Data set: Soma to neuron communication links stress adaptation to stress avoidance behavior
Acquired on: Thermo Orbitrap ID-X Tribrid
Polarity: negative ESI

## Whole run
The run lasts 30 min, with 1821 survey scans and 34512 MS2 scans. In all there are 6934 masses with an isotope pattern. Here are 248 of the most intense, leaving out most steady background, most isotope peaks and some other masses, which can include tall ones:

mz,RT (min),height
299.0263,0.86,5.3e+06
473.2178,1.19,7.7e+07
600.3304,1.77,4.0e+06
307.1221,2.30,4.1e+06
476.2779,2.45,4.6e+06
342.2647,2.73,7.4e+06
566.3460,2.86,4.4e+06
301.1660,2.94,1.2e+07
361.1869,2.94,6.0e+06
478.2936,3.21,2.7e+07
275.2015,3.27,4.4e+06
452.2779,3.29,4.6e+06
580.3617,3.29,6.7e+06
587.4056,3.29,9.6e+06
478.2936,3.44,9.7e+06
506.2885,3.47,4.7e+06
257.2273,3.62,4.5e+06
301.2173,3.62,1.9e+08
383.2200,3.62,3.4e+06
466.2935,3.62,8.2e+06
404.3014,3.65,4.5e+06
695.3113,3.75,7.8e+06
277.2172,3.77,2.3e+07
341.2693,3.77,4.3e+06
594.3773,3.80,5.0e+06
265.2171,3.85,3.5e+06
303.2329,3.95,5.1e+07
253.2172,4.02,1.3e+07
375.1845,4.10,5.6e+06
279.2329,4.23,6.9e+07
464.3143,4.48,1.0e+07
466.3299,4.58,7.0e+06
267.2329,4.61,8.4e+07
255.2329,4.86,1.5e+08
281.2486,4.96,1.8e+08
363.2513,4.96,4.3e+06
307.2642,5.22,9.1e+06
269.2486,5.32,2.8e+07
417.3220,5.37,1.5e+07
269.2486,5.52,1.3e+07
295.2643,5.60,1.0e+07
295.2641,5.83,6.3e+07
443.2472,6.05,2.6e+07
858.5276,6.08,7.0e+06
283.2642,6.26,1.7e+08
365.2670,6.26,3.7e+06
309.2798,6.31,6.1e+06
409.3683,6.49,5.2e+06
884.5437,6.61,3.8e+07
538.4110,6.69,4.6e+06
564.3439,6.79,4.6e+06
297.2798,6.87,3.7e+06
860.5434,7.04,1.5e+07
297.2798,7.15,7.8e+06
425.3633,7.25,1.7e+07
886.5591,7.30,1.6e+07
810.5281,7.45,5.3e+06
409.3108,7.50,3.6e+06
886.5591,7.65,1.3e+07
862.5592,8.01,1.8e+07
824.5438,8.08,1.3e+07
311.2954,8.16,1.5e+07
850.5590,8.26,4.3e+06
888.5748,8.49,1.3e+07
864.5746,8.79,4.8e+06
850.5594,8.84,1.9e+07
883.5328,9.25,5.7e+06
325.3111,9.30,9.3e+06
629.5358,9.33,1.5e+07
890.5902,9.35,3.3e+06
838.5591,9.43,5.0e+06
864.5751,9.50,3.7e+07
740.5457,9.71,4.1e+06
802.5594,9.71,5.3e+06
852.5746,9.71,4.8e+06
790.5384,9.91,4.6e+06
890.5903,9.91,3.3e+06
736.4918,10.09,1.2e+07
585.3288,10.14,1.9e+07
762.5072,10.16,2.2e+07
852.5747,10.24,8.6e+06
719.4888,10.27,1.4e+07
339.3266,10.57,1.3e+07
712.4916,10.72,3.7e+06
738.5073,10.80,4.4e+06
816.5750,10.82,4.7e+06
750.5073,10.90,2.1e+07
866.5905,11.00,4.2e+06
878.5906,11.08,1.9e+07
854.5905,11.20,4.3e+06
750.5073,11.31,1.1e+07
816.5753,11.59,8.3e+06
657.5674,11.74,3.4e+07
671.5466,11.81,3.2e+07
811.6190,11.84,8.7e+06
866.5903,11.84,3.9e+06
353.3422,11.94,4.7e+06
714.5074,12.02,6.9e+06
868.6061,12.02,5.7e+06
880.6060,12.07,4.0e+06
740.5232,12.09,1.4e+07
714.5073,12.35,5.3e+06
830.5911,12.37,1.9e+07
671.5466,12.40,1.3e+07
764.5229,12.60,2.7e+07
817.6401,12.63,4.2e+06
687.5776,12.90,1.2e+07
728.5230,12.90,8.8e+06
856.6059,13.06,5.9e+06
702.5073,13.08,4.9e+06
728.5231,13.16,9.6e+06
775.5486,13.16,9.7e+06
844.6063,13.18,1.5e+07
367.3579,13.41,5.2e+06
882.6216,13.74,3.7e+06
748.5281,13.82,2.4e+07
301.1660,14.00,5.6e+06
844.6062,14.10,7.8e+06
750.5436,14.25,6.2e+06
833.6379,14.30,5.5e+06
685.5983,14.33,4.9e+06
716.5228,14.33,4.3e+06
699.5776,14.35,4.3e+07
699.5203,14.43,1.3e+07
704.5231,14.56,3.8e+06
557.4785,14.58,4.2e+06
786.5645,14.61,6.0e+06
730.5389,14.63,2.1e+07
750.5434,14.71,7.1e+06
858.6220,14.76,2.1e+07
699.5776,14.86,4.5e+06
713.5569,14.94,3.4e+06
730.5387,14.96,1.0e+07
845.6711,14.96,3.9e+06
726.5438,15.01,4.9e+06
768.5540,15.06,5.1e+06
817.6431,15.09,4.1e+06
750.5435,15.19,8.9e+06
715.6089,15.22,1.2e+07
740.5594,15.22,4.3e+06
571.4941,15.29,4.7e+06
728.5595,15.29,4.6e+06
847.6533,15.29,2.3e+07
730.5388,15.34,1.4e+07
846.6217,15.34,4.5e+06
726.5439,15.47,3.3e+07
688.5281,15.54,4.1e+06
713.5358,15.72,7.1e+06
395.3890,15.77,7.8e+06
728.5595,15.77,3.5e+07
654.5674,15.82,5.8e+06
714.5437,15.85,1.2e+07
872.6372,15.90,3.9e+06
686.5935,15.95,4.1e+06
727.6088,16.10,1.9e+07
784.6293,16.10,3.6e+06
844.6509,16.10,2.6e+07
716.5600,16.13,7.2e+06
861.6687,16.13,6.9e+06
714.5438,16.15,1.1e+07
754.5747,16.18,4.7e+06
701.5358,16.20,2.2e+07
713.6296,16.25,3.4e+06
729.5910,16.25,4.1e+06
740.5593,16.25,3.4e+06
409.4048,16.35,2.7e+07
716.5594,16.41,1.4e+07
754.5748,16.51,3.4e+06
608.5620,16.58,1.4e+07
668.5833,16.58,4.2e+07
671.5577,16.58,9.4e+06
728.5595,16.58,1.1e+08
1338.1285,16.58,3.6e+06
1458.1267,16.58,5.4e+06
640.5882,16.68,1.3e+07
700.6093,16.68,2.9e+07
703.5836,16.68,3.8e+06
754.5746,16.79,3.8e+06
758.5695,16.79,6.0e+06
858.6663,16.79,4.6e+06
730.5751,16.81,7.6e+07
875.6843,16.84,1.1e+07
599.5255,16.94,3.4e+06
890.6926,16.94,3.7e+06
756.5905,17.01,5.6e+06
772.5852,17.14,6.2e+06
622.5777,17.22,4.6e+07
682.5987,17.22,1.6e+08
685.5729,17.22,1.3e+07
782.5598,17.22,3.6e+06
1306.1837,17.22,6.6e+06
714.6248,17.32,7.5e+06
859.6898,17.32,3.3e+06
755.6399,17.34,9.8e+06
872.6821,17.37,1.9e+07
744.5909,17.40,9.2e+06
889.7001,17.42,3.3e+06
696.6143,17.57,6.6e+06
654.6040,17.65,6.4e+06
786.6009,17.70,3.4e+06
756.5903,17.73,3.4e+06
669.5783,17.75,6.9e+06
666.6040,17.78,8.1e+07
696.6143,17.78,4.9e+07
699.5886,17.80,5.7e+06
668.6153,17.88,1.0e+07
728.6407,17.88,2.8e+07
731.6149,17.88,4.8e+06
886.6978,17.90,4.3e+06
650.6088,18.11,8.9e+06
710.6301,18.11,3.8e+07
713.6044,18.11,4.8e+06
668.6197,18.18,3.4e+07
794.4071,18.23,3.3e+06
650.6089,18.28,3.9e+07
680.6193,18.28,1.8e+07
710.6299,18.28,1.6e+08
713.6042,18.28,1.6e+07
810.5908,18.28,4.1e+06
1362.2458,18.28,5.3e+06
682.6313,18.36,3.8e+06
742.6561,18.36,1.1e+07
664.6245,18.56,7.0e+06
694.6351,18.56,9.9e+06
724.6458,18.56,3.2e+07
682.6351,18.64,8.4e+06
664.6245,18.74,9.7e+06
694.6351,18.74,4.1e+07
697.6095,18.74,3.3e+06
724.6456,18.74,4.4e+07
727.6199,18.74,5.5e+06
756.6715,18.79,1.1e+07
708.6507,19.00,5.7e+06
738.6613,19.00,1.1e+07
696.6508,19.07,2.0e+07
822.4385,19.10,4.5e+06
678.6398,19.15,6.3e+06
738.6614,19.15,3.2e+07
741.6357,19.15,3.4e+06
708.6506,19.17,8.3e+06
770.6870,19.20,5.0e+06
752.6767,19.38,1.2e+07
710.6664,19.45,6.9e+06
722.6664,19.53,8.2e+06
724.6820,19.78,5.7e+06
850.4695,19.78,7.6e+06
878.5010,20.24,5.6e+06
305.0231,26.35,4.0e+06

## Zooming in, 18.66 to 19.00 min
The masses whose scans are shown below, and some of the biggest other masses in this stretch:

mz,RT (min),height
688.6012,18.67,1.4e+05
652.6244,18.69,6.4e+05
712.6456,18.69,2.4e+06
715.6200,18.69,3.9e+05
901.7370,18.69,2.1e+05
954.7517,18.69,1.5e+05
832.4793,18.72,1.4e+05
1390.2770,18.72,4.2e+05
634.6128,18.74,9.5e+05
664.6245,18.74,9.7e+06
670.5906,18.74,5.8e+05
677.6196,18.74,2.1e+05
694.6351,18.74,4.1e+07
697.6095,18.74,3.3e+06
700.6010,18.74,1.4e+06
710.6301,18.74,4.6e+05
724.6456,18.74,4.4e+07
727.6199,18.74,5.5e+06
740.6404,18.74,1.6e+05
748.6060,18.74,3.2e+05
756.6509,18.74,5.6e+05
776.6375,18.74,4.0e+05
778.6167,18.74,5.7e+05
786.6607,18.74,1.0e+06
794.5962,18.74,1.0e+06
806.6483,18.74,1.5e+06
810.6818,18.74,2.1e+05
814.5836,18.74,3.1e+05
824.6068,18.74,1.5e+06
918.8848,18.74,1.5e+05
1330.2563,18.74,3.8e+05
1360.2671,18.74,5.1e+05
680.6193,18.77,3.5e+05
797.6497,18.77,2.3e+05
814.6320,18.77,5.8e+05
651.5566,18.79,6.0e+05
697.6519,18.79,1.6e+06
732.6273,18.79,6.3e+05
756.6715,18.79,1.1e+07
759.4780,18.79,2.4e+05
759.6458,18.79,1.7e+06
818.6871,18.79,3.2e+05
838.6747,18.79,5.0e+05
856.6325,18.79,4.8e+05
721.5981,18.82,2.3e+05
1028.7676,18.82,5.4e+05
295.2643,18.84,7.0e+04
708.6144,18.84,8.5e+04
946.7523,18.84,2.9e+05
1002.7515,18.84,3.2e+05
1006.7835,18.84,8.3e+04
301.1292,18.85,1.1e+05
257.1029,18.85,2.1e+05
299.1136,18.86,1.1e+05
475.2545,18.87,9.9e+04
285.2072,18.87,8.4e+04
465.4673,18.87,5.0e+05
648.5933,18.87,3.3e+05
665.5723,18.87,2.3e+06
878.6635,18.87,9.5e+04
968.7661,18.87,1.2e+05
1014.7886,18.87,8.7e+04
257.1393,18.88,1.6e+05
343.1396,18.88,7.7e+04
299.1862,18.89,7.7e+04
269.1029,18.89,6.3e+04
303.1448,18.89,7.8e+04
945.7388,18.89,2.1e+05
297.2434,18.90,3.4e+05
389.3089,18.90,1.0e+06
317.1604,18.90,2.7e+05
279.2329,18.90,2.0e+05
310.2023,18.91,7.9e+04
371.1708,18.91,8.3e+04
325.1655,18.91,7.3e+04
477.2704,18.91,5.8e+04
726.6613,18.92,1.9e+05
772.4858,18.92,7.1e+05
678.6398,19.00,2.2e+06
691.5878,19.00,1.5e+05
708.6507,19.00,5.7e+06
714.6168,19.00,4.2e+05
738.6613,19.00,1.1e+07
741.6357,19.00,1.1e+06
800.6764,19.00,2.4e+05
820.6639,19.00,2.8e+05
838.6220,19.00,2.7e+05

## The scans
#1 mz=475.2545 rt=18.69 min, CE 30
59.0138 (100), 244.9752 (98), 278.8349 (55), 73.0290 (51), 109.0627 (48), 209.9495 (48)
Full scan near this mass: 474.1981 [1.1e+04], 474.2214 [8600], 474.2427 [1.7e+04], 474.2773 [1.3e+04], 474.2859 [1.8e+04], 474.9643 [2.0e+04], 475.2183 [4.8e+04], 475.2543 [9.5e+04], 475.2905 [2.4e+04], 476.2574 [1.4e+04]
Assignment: Tentative composition C23H39O10-. Another ion of the same compound would help confirm this. Much of the strong signal is not assigned to this ion.

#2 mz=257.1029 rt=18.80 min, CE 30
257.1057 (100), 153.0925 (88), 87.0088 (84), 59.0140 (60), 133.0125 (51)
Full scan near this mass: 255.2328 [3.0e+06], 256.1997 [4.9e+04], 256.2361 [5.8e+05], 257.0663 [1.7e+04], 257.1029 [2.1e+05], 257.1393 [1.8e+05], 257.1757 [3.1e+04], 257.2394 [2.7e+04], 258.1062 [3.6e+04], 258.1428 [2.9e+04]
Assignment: Composition C12H17O6-; not identified further. (p = 0.94).
Peak assignments: 59.0140 C2H3O2-; 87.0088 C3H3O3-; 153.0925 C9H13O2-; 257.1057 precursor

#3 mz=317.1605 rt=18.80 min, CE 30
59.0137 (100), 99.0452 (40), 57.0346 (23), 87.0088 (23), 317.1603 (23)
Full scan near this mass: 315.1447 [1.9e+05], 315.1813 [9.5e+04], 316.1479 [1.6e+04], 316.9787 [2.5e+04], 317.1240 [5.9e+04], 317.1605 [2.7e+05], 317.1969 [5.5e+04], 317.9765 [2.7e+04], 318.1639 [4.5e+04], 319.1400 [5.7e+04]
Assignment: Composition C15H25O7-; not identified further. (p = 0.94).
Peak assignments: 57.0346 C3H5O-; 59.0137 C2H3O2-; 87.0088 C3H3O3-; 99.0452 C5H7O2-; 317.1603 precursor

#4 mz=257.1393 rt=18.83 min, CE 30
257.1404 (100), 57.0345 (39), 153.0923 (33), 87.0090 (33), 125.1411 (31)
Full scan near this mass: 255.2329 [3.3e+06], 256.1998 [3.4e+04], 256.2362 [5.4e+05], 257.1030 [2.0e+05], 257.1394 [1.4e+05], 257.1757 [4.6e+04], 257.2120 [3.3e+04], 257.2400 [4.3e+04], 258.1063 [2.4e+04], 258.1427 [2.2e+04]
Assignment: Composition C13H21O5-; not identified further. (p = 0.90).
Peak assignments: 57.0345 C3H5O-; 87.0090 C3H3O3-; 153.0923 C9H13O2-; 257.1404 precursor

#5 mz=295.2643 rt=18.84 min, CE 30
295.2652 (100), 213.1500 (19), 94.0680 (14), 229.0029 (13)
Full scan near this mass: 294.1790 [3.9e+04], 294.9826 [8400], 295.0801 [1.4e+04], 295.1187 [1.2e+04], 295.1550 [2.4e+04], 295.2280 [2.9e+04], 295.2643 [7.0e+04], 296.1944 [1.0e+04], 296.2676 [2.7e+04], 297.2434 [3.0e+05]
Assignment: Tentative composition C19H35O2-. A better scan would help confirm this. The spectrum may be mixed.

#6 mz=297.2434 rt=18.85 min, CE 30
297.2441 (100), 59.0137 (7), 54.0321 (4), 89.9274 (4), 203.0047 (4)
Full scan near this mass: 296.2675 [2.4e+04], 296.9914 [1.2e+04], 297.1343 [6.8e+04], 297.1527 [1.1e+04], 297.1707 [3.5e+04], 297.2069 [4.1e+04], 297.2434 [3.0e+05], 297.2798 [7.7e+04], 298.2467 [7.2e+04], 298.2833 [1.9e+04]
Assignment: Tentative composition C18H33O3-.

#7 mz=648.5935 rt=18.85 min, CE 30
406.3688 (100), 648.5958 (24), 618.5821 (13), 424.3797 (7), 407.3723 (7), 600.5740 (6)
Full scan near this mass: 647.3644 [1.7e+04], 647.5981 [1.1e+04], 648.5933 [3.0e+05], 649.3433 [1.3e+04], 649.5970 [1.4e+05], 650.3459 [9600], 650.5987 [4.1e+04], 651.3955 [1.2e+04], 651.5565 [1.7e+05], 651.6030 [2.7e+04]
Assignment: C41H78NO4-; most likely C41H79NO4 as [M-H]-. No structure assigned. (p = 0.98).
Peak assignments: 406.3688 C26H48NO2-; 424.3797 C26H50NO3-; 600.5740 C40H74NO2- (loss of CH4O2); 618.5821 C40H76NO3- (loss of CH2O); 648.5958 precursor

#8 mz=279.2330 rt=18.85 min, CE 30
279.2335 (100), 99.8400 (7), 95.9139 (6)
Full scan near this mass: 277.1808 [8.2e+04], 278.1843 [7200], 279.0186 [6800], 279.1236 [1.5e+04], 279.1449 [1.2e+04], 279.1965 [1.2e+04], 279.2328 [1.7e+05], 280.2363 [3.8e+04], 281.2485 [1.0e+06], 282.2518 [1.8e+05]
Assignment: Tentative composition C18H31O2-. Another ion of the same compound would help confirm this.

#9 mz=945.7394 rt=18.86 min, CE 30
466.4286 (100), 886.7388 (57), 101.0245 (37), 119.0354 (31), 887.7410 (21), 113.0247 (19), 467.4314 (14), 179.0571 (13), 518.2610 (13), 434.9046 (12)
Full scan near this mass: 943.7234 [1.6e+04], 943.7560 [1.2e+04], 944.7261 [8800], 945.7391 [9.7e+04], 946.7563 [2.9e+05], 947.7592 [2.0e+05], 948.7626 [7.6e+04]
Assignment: Formula: undetermined. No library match.

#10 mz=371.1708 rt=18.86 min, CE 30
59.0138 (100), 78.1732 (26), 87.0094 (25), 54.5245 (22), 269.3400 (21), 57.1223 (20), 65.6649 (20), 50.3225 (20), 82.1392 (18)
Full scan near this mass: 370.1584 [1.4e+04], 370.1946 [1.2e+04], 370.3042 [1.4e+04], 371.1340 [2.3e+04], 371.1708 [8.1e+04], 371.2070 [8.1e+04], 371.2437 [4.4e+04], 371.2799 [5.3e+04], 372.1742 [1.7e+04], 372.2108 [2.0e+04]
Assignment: Composition C18H27O8-; not identified further. The spectrum may be mixed.

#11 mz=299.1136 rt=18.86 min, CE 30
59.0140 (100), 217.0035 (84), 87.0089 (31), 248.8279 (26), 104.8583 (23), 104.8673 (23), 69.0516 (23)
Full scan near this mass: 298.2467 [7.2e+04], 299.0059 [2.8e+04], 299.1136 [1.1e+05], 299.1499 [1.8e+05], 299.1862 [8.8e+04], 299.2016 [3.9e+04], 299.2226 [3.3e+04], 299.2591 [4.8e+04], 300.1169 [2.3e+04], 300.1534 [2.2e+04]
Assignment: Tentative composition C14H19O7-. A better scan would help confirm this. The spectrum may be mixed.

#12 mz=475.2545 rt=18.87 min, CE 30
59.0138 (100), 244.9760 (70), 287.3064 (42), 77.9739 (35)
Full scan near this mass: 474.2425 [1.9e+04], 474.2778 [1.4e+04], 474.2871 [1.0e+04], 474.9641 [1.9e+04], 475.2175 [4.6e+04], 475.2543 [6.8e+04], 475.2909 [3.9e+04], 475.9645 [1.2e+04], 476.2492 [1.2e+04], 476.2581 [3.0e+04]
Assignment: Tentative composition C23H39O10-. A better scan would help confirm this. Much of the strong signal is not assigned to this ion. The spectrum may be mixed.

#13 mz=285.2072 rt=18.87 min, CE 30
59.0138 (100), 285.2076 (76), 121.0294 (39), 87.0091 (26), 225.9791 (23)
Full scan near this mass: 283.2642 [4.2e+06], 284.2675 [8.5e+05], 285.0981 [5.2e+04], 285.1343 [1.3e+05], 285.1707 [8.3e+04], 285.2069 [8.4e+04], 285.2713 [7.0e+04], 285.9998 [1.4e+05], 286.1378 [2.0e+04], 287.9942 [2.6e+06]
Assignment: Tentative composition C16H29O4-. (p = 0.85) The spectrum may be mixed.
Peak assignments: 59.0138 C2H3O2-; 87.0091 C3H3O3-; 121.0294 C7H5O2-; 285.2076 precursor

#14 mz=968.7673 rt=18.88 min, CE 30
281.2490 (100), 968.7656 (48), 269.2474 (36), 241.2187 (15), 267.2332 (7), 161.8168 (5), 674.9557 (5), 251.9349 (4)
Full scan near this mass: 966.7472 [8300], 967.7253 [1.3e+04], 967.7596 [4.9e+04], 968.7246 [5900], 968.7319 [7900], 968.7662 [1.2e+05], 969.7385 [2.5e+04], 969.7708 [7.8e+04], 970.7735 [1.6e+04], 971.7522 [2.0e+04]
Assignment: C56H107NO9P-; most likely C56H108NO9P as [M-H]-. No structure assigned. (p = 0.74). Likely class: Glycerophospholipids.
Peak assignments: 267.2332 C17H31O2-; 281.2490 C18H33O2-; 968.7656 precursor
Structure candidates for C56H108NO9P [M-H]-, most likely first: 0.09 CCCCCCC=CCCCCCCCCCC(=O)OCC(COP(=O)(O)OCCNC(=O)CCCCCCCCCCCCCCC)OC(=O)CCCCCCCCCCCCCCCC; 0.07 CCCCCCCCC=CCCCCCCCC(=O)OC(COC(=O)CCCCCCCCCCCCCCCC)COP(=O)(O)OCCNC(=O)CCCCCCCCCCCCCCC; 0.84 not listed

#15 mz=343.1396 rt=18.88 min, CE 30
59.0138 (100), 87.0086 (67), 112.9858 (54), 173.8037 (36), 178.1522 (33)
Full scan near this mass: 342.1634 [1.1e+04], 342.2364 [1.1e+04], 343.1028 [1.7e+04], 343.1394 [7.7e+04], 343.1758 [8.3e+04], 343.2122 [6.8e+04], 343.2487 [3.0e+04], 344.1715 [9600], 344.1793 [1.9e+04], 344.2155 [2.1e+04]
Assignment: Tentative composition C16H23O8-. A better scan would help confirm this. (p = 0.83) The spectrum may be mixed.
Peak assignments: 59.0138 C2H3O2-; 87.0086 C3H3O3-

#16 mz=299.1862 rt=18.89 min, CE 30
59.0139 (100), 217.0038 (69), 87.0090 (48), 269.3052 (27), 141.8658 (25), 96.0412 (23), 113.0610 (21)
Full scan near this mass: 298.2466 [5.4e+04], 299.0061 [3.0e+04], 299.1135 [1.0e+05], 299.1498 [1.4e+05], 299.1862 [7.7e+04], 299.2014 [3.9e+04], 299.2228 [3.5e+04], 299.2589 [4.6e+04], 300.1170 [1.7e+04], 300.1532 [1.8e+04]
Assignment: Formula: undetermined. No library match. The spectrum may be mixed.

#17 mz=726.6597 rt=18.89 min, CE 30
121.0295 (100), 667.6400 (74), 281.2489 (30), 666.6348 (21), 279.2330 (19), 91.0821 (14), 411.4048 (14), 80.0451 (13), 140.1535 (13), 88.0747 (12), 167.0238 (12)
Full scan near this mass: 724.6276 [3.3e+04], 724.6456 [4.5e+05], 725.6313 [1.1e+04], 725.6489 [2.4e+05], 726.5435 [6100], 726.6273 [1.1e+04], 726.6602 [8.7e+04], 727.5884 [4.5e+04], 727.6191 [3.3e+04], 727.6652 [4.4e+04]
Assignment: Composition C44H88NO6-; not identified further. A better scan would help confirm this.

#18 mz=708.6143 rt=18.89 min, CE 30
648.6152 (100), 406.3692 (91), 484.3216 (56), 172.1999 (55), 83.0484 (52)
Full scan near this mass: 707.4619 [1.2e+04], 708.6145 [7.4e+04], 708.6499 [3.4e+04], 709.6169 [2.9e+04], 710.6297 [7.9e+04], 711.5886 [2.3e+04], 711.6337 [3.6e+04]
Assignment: Tentative composition C43H82NO6-. Another ion of the same compound would help confirm this.

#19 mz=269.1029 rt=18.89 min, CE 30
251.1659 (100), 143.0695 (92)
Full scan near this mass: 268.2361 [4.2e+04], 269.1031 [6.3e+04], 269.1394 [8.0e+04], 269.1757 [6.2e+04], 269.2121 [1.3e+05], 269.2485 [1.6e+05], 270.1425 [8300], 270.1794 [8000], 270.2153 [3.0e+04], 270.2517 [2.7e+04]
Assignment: Tentative composition C13H17O6-. Another ion of the same compound would help confirm this. The spectrum may be mixed.

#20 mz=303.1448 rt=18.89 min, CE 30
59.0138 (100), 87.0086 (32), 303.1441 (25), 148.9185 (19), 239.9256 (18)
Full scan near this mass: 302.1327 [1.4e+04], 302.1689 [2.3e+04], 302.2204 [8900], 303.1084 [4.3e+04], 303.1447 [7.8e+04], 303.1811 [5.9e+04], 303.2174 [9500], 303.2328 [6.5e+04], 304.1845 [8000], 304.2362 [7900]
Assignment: Tentative composition C14H23O7-. (p = 0.64) The spectrum may be mixed.
Peak assignments: 59.0138 C2H3O2-; 87.0086 C3H3O3-; 303.1441 precursor

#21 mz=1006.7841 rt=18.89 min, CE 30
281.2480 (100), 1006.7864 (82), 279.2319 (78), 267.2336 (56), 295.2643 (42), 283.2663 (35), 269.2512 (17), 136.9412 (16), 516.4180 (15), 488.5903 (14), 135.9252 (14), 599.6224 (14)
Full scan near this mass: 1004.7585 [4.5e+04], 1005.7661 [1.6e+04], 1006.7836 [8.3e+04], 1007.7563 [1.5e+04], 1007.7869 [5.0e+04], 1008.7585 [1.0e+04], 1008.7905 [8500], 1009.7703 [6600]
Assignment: Tentative composition C59H109NO9P-. (p = 0.67).
Peak assignments: 267.2336 C17H31O2-; 281.2480 C18H33O2-; 295.2643 C19H35O2-; 516.4180 C29H59NO4P-; 1006.7864 precursor

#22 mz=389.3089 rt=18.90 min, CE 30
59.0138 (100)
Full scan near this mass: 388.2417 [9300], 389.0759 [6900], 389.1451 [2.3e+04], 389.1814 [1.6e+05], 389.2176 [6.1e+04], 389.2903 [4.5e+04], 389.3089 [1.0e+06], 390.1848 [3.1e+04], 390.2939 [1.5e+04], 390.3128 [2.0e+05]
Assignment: Tentative composition C22H45O3S-. A better scan would help confirm this. (p = 0.71).
Peak assignments: 59.0138 C2H3O2-

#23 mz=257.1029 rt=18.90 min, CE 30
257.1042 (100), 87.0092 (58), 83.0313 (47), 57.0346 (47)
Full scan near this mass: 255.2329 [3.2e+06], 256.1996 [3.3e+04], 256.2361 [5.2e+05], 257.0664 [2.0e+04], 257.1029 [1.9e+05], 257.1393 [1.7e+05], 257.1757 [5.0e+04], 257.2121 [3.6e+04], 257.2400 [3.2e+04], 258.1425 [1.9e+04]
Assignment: Tentative composition C12H17O6-. (p = 0.85) The spectrum may be mixed.
Peak assignments: 57.0346 C3H5O-; 87.0092 C3H3O3-; 257.1042 precursor

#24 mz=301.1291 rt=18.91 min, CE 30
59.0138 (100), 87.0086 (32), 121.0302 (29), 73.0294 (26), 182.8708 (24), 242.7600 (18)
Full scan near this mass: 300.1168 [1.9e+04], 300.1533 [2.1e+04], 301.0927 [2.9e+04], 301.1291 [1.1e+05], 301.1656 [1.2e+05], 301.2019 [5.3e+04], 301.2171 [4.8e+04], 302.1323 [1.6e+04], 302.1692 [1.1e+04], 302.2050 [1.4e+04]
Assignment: Tentative composition C14H21O7-. (p = 0.68) The spectrum may be mixed.
Peak assignments: 59.0138 C2H3O2-; 73.0294 C3H5O2-; 87.0086 C3H3O3-; 121.0302 C7H5O2-

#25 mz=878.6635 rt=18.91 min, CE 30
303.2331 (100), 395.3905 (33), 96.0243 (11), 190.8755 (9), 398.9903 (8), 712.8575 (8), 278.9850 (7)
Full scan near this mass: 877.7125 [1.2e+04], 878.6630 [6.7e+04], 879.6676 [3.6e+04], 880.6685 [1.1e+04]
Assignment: A weak lead: PE 46:4, C51H94NO8P, [M-H]-. (p = 0.55).
Peak assignments: 303.2331 C20H31O2-; 395.3905 C26H51O2-

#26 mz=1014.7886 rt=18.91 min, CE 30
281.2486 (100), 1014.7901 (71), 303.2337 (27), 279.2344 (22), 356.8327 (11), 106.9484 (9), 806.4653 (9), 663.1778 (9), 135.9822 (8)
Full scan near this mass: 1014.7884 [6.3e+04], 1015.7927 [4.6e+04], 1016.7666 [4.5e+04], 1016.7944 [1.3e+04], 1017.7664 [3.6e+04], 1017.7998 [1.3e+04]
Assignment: Composition C61H109NO8P-; not identified further. (p = 0.92).
Peak assignments: 281.2486 C18H33O2-; 303.2337 C20H31O2-; 1014.7901 precursor

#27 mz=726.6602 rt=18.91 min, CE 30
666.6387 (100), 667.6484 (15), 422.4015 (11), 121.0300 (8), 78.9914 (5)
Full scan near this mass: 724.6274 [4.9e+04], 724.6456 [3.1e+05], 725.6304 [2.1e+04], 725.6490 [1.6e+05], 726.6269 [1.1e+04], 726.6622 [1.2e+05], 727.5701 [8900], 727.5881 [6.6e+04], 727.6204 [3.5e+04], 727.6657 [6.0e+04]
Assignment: Composition C44H88NO6-; not identified further. (p = 0.99). Likely class: Sphingolipids.
Peak assignments: 121.0300 C7H5O2-; 422.4015 C27H52NO2-; 666.6387 C42H84NO4- (loss of C2H4O2)

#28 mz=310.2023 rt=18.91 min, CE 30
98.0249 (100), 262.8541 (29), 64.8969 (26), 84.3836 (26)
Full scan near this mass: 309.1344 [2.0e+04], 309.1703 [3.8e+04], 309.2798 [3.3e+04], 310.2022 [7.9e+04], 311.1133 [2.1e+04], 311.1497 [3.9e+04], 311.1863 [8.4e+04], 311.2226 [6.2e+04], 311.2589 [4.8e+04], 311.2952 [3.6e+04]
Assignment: Tentative composition C17H28NO4-. A better scan would help confirm this. (p = 0.74).
Peak assignments: 98.0249 C4H4NO2-

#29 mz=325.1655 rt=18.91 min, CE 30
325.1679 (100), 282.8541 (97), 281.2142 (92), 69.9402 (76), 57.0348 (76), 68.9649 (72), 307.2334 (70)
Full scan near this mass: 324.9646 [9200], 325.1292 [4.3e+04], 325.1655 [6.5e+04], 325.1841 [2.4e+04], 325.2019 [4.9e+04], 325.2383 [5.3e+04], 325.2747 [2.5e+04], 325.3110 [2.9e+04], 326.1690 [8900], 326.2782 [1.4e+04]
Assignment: Tentative composition C17H25O6-. Another ion of the same compound would help confirm this. The spectrum may be mixed.

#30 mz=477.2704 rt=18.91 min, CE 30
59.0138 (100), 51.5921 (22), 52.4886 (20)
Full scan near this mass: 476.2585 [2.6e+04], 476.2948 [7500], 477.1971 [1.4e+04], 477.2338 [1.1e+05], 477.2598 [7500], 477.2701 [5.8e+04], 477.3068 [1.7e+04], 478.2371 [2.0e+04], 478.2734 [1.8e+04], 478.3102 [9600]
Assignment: Tentative composition C23H41O10-. Another ion of the same compound would help confirm this. (p = 0.82) The spectrum may be mixed.
Peak assignments: 59.0138 C2H3O2-

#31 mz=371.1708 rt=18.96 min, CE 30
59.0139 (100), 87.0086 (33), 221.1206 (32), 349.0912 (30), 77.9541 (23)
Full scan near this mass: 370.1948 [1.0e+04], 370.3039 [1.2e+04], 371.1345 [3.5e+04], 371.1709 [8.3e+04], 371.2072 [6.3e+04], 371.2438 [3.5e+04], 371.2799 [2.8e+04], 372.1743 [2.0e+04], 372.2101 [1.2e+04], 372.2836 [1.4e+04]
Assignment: Composition C18H27O8-; not identified further. (p = 0.90).
Peak assignments: 59.0139 C2H3O2-; 87.0086 C3H3O3-

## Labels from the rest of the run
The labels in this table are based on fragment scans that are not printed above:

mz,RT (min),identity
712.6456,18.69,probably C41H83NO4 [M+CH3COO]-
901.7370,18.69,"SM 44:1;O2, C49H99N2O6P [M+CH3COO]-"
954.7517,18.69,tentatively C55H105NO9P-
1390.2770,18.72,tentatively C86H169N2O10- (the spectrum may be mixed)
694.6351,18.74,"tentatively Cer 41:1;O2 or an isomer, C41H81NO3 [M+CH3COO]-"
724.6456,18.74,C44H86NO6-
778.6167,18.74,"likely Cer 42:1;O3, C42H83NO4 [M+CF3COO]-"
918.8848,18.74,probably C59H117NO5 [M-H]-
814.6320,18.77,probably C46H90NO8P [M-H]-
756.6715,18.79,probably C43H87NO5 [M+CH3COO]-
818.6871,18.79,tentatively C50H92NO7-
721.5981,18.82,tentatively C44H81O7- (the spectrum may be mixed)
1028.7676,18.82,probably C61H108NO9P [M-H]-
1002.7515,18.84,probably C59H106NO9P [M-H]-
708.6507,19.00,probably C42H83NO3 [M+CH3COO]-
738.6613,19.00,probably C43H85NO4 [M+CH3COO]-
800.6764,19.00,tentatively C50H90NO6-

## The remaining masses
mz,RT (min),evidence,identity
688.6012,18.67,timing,probably [M+Cl]- of the molecule that gives 712.6456 (C41H83NO4)
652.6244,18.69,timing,probably [M-H]- of the molecule that gives 712.6456 (C41H83NO4)
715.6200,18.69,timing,probably [M+NO3]- of the molecule that gives 712.6456 (C41H83NO4)
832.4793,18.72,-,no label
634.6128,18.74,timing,probably [M-H]- of the molecule that gives 694.6351 (tentatively Cer 41:1;O2 or an isomer)
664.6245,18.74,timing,probably [M-H]- of the molecule that gives 778.6167 (likely Cer 42:1;O3)
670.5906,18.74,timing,probably [M+Cl]- of the molecule that gives 694.6351 (tentatively Cer 41:1;O2 or an isomer)
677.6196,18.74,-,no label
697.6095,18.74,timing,probably [M+NO3]- of the molecule that gives 694.6351 (tentatively Cer 41:1;O2 or an isomer)
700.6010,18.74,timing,probably [M+Cl]- of the molecule that gives 778.6167 (likely Cer 42:1;O3)
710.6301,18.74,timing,probably [M+HCOO]- of the molecule that gives 778.6167 (likely Cer 42:1;O3)
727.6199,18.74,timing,probably [M+NO3]- of the molecule that gives 778.6167 (likely Cer 42:1;O3)
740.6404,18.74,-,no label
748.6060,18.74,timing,probably [M+CF3COO]- of the molecule that gives 694.6351 (tentatively Cer 41:1;O2 or an isomer)
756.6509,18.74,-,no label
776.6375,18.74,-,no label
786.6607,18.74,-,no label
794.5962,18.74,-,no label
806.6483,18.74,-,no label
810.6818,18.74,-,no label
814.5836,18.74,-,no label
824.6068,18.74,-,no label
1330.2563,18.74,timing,probably [2M-H]- of the molecule that gives 778.6167 (likely Cer 42:1;O3)
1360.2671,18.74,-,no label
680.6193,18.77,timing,probably [M+HCOO]- of the molecule that gives 694.6351 (tentatively Cer 41:1;O2 or an isomer)
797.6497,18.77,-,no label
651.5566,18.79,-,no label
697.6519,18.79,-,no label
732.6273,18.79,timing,probably [M+Cl]- of the molecule that gives 756.6715 (C43H87NO5)
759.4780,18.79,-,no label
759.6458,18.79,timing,probably [M+NO3]- of the molecule that gives 756.6715 (C43H87NO5)
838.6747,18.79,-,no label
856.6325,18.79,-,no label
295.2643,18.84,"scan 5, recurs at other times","tentatively C19H35O2- (the spectrum may be mixed) (perhaps background, or a peak's tail)"
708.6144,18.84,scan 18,tentatively C43H82NO6-
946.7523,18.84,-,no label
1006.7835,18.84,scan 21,tentatively C59H109NO9P-
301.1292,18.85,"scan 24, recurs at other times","tentatively C14H21O7- (the spectrum may be mixed) (perhaps background, or a peak's tail)"
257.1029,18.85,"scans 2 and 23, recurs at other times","C12H17O6- (perhaps background, or a peak's tail)"
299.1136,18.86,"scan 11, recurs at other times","tentatively C14H19O7- (the spectrum may be mixed) (perhaps background, or a peak's tail)"
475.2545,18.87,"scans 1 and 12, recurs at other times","tentatively C23H39O10- (the spectrum may be mixed) (perhaps background, or a peak's tail)"
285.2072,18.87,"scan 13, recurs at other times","tentatively C16H29O4- (the spectrum may be mixed) (perhaps background, or a peak's tail)"
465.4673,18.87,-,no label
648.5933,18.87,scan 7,probably C41H79NO4 [M-H]-
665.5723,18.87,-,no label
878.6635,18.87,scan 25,"tentatively PE 46:4, C51H94NO8P [M-H]-"
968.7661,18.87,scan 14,probably C56H108NO9P [M-H]-
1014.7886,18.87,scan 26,C61H109NO8P-
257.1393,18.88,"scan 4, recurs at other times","C13H21O5- (perhaps background, or a peak's tail)"
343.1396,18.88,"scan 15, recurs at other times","tentatively C16H23O8- (the spectrum may be mixed) (perhaps background, or a peak's tail)"
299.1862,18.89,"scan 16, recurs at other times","no label (perhaps background, or a peak's tail)"
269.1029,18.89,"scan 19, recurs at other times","tentatively C13H17O6- (the spectrum may be mixed) (perhaps background, or a peak's tail)"
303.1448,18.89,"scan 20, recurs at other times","tentatively C14H23O7- (the spectrum may be mixed) (perhaps background, or a peak's tail)"
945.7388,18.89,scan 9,no label
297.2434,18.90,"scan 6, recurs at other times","tentatively C18H33O3- (perhaps background, or a peak's tail)"
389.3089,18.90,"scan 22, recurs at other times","tentatively C22H45O3S- (perhaps background, or a peak's tail)"
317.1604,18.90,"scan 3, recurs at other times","C15H25O7- (perhaps background, or a peak's tail)"
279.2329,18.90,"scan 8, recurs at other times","tentatively C18H31O2- (perhaps background, or a peak's tail)"
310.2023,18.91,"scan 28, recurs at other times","tentatively C17H28NO4- (perhaps background, or a peak's tail)"
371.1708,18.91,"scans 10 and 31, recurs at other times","probably C18H27O8- (the spectrum may be mixed) (perhaps background, or a peak's tail)"
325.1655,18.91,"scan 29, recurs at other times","tentatively C17H25O6- (the spectrum may be mixed) (perhaps background, or a peak's tail)"
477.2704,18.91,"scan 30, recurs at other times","tentatively C23H41O10- (the spectrum may be mixed) (perhaps background, or a peak's tail)"
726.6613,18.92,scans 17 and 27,probably C44H88NO6-
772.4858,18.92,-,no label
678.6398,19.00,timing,probably [M-H]- of the molecule that gives 738.6613 (C43H85NO4)
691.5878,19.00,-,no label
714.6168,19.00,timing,probably [M+Cl]- of the molecule that gives 738.6613 (C43H85NO4)
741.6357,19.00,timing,probably [M+NO3]- of the molecule that gives 738.6613 (C43H85NO4)
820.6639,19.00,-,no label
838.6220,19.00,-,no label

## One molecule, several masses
- At 18.69 min, 4 masses probably come from one molecule, C41H83NO4: 712.6456 [M+CH3COO]-, 652.6244 [M-H]-, 688.6012 [M+Cl]- and 715.6200 [M+NO3]-.
- At 18.74 min, 6 masses probably come from one molecule, likely Cer 42:1;O3 (C42H83NO4): 778.6167 [M+CF3COO]-, 664.6245 [M-H]-, 710.6301 [M+HCOO]-, 700.6010 [M+Cl]-, 727.6199 [M+NO3]- and 1330.2563 [2M-H]-.
- At 18.74 min, 6 masses probably come from one molecule, tentatively Cer 41:1;O2 or an isomer (C41H81NO3): 694.6351 [M+CH3COO]-, 634.6128 [M-H]-, 680.6193 [M+HCOO]-, 670.5906 [M+Cl]-, 697.6095 [M+NO3]- and 748.6060 [M+CF3COO]-.
- At 18.79 min, 3 masses probably come from one molecule, C43H87NO5: 756.6715 [M+CH3COO]-, 732.6273 [M+Cl]- and 759.6458 [M+NO3]-.
- At 19.00 min, 4 masses probably come from one molecule, C43H85NO4: 738.6613 [M+CH3COO]-, 678.6398 [M-H]-, 714.6168 [M+Cl]- and 741.6357 [M+NO3]-.